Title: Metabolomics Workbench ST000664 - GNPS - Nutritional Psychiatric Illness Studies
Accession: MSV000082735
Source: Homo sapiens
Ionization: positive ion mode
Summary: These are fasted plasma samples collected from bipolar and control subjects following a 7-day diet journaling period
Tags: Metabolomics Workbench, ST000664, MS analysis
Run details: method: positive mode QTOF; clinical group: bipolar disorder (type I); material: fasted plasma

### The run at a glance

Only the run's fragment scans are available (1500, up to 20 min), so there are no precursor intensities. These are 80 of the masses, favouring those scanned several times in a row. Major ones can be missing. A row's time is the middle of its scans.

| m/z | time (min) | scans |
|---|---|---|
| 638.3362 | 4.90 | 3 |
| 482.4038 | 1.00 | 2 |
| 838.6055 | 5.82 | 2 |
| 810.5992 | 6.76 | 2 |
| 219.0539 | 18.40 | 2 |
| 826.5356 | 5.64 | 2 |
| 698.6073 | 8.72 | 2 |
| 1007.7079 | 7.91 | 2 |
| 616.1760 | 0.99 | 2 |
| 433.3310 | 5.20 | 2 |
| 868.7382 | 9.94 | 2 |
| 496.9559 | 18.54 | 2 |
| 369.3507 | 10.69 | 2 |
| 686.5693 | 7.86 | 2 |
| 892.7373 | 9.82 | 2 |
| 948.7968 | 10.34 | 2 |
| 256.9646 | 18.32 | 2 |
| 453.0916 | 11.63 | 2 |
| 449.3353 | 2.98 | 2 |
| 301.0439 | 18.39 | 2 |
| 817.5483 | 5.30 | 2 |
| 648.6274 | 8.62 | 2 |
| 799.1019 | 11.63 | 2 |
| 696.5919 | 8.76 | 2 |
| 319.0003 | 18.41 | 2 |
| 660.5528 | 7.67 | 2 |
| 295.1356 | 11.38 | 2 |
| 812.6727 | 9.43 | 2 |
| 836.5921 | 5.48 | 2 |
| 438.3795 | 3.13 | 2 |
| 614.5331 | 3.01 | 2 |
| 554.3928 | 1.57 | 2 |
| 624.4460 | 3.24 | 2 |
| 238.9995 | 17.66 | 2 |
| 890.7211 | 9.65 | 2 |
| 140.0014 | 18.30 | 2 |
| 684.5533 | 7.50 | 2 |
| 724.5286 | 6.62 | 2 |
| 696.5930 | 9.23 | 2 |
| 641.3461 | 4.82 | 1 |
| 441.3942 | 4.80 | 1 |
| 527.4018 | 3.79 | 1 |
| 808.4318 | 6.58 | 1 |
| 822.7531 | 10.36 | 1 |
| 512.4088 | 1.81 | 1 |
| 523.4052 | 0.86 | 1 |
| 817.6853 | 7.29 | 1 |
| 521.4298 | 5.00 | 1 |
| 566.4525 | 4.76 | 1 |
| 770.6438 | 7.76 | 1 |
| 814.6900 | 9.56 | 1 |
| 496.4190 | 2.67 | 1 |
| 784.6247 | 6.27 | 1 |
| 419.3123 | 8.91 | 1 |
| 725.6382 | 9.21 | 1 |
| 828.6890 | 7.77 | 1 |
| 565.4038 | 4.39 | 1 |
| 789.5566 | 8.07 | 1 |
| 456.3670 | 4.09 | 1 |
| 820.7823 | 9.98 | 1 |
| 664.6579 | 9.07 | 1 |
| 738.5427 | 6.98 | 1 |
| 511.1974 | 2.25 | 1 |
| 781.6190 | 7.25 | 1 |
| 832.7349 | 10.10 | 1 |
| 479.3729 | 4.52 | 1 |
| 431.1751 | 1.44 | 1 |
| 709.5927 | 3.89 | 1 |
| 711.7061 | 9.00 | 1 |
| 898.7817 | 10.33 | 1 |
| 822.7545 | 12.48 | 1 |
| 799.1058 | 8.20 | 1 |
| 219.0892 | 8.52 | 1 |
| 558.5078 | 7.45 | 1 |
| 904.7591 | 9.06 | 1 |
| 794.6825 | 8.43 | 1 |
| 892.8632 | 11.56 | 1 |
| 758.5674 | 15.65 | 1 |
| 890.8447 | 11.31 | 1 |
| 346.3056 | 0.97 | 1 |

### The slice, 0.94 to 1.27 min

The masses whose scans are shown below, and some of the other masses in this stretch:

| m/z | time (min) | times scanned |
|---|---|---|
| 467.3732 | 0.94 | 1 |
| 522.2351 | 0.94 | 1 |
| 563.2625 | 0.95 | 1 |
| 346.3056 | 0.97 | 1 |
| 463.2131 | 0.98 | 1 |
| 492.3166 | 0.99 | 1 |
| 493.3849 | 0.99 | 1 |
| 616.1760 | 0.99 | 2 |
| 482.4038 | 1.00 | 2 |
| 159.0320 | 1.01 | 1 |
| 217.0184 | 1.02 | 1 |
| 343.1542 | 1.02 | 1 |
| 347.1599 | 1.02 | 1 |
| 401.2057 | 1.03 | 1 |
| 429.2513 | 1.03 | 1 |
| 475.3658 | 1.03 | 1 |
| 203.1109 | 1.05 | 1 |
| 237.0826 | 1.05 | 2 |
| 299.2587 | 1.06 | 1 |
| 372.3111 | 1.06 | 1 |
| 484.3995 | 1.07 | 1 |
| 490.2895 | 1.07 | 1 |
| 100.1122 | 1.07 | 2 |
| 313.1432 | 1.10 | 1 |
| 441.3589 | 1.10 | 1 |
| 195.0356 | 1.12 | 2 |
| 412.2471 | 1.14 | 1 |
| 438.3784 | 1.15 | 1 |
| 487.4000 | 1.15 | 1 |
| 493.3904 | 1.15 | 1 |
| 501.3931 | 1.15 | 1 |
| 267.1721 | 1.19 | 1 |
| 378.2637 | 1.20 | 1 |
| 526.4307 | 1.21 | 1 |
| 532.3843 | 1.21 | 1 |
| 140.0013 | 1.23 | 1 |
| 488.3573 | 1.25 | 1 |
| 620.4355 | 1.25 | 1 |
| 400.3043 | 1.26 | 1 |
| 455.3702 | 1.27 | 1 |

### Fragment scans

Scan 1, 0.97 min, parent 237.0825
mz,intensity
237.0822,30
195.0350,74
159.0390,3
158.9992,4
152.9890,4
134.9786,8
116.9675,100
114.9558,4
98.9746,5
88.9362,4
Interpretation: Likely inorganic or metal-containing ion.

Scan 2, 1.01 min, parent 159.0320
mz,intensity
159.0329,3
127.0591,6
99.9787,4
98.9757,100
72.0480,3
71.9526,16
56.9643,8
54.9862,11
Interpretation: Likely inorganic or metal-containing ion.

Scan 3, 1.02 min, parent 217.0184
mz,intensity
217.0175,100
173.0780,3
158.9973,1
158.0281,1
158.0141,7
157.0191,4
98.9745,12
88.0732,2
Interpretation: Likely iron adduct ion: FeC10H11NO+.

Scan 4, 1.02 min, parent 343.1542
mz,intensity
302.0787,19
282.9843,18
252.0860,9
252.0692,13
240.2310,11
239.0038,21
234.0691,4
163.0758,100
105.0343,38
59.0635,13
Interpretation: Tentatively Di(propylene glycol) dibenzoate, CC(COCC(C)OC(=O)c1ccccc1)OC(=O)c1ccccc1 (C20H22O5, [M+H]+). A better scan would help confirm this.
Structure candidates for C20H22O5 [M+H]+, most likely first:
- 0.57 Di(propylene glycol) dibenzoate, CC(COCC(C)OC(=O)c1ccccc1)OC(=O)c1ccccc1
- 0.10 2-(2-benzoyloxypropoxy)propyl benzoate, CC(COC(=O)c1ccccc1)OCC(C)OC(=O)c1ccccc1
- 0.09 3-(3-benzoyloxypropoxy)propyl benzoate, O=C(OCCCOCCCOC(=O)c1ccccc1)c1ccccc1
- 0.08 2-(1-benzoyloxypropan-2-yloxy)propyl benzoate, CC(COC(=O)c1ccccc1)OC(C)COC(=O)c1ccccc1
- 0.16 none of these
Peaks:
- 105.0343: C7H5O+
- 163.0758: C10H11O2+

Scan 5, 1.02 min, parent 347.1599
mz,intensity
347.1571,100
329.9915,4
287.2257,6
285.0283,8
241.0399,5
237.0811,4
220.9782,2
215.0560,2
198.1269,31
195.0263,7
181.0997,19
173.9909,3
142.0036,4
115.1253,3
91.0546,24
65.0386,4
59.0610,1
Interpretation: Low-mass fragments fit 91.0546 C7H7+, 65.0386 C5H5+. No formula scored well. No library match.

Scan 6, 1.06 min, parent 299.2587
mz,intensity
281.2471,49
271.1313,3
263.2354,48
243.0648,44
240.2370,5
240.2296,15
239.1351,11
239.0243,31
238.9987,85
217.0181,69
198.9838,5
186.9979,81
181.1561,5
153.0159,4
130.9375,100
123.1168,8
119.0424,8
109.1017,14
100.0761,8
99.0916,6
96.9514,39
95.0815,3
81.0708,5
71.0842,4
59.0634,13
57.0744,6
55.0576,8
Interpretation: Ion formula probably C18H35O3+. Much of the strong signal is not assigned to this ion.

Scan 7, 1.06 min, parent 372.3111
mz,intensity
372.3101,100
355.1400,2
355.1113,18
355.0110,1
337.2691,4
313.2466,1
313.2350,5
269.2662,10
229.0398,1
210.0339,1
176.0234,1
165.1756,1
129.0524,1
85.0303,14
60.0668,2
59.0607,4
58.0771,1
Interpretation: Ion formula probably C21H42NO4+. A better scan would help confirm this.

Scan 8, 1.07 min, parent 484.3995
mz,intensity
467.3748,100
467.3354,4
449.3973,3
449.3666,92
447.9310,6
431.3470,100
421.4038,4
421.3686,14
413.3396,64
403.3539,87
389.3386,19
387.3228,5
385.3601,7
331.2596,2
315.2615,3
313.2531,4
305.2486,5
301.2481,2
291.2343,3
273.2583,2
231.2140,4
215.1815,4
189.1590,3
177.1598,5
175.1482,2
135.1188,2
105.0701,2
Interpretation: Ion formula probably C28H54NO5+. This ion alone may not settle the call.

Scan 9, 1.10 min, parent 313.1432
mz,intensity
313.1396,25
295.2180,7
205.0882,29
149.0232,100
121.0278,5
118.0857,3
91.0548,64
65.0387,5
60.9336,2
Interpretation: [M+H]+ of C19H20O4; probably Benzyl butyl phthalate, CCCCOC(=O)c1ccccc1C(=O)OCc1ccccc1 or a near isomer.
Structure candidates for C19H20O4 [M+H]+, most likely first:
- 0.45 Benzyl butyl phthalate, CCCCOC(=O)c1ccccc1C(=O)OCc1ccccc1
- 0.55 none of these
Peaks:
- 65.0387: C5H5+
- 91.0548: C7H7+
- 121.0278: C7H5O2+
- 149.0232: C8H5O3+

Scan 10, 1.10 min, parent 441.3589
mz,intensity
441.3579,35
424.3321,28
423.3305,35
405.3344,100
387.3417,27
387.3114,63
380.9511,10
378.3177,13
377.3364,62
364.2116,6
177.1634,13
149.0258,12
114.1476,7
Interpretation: Ion formula probably C26H49O5+. A better scan would help confirm this.

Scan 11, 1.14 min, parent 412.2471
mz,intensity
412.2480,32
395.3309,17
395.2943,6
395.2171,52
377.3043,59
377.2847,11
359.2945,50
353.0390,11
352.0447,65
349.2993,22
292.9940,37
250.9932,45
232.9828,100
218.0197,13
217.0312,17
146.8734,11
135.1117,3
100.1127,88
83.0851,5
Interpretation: Low-mass fragments fit 100.1127 C6H14N+, 83.0851 C6H11+. No formula scored well. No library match.

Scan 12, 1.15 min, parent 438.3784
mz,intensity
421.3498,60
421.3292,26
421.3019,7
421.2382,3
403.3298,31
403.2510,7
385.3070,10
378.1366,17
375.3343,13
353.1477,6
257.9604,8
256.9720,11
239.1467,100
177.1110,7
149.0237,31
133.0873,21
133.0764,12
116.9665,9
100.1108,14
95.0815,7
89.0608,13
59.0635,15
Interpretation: Composition C23H52NO6+; not identified further. A better scan would help confirm this.

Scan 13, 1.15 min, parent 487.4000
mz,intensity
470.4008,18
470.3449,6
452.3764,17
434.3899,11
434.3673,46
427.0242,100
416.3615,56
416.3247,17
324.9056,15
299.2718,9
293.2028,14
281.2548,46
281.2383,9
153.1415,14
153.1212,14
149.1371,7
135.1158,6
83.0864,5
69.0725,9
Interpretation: Ion formula probably C28H55O6+. A better scan would help confirm this.

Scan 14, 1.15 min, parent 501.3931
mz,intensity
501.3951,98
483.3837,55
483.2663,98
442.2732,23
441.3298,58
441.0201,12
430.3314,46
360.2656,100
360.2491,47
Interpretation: Ion formula probably C32H53O4+.

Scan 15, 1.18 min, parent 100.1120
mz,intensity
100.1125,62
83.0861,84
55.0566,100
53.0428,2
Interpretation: Composition C6H14N+; not identified further.

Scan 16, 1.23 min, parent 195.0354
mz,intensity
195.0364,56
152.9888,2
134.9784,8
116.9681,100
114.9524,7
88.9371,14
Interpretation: Likely inorganic or metal-containing ion.

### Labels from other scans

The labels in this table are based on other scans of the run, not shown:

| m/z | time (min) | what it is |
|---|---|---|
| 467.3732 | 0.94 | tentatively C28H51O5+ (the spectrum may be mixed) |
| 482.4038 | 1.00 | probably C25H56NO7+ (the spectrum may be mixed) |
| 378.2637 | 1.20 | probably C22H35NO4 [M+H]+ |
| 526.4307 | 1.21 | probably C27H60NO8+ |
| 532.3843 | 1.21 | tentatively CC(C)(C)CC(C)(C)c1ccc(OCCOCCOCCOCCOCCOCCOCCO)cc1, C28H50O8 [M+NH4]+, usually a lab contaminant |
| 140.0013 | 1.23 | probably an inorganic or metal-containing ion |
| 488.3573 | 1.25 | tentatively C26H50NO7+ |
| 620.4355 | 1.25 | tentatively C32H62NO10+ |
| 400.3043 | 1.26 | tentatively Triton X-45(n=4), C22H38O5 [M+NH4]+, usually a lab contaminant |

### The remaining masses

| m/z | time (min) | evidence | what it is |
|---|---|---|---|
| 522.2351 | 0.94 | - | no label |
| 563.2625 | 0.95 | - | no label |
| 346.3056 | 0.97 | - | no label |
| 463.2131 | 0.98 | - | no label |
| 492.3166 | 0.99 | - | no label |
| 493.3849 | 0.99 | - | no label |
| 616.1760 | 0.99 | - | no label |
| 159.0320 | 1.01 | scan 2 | probably an inorganic or metal-containing ion |
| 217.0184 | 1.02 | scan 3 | probably an iron adduct ion |
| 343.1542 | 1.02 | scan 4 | tentatively Di(propylene glycol) dibenzoate, C20H22O5 [M+H]+, usually a lab contaminant |
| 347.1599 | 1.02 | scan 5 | no label |
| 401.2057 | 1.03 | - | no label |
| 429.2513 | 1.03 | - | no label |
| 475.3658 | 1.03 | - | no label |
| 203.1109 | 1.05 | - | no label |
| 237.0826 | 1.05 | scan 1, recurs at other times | probably an inorganic or metal-containing ion (perhaps background, or a peak's tail) |
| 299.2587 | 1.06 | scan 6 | tentatively C18H35O3+ (the spectrum may be mixed) |
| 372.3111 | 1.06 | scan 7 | tentatively C21H42NO4+ |
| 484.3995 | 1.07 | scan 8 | tentatively C28H54NO5+ |
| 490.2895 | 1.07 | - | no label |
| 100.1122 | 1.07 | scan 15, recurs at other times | probably C6H14N+ (perhaps background, or a peak's tail) |
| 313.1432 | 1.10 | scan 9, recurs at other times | likely Benzyl butyl phthalate or an isomer, C19H20O4 [M+H]+, usually a lab contaminant (perhaps background, or a peak's tail) |
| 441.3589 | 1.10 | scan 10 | tentatively C26H49O5+ |
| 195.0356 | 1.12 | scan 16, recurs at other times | probably an inorganic or metal-containing ion (perhaps background, or a peak's tail) |
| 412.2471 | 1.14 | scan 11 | no label |
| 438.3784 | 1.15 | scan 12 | probably C23H52NO6+ |
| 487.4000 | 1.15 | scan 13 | tentatively C28H55O6+ |
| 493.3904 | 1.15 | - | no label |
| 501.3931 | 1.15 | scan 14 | tentatively C32H53O4+ |
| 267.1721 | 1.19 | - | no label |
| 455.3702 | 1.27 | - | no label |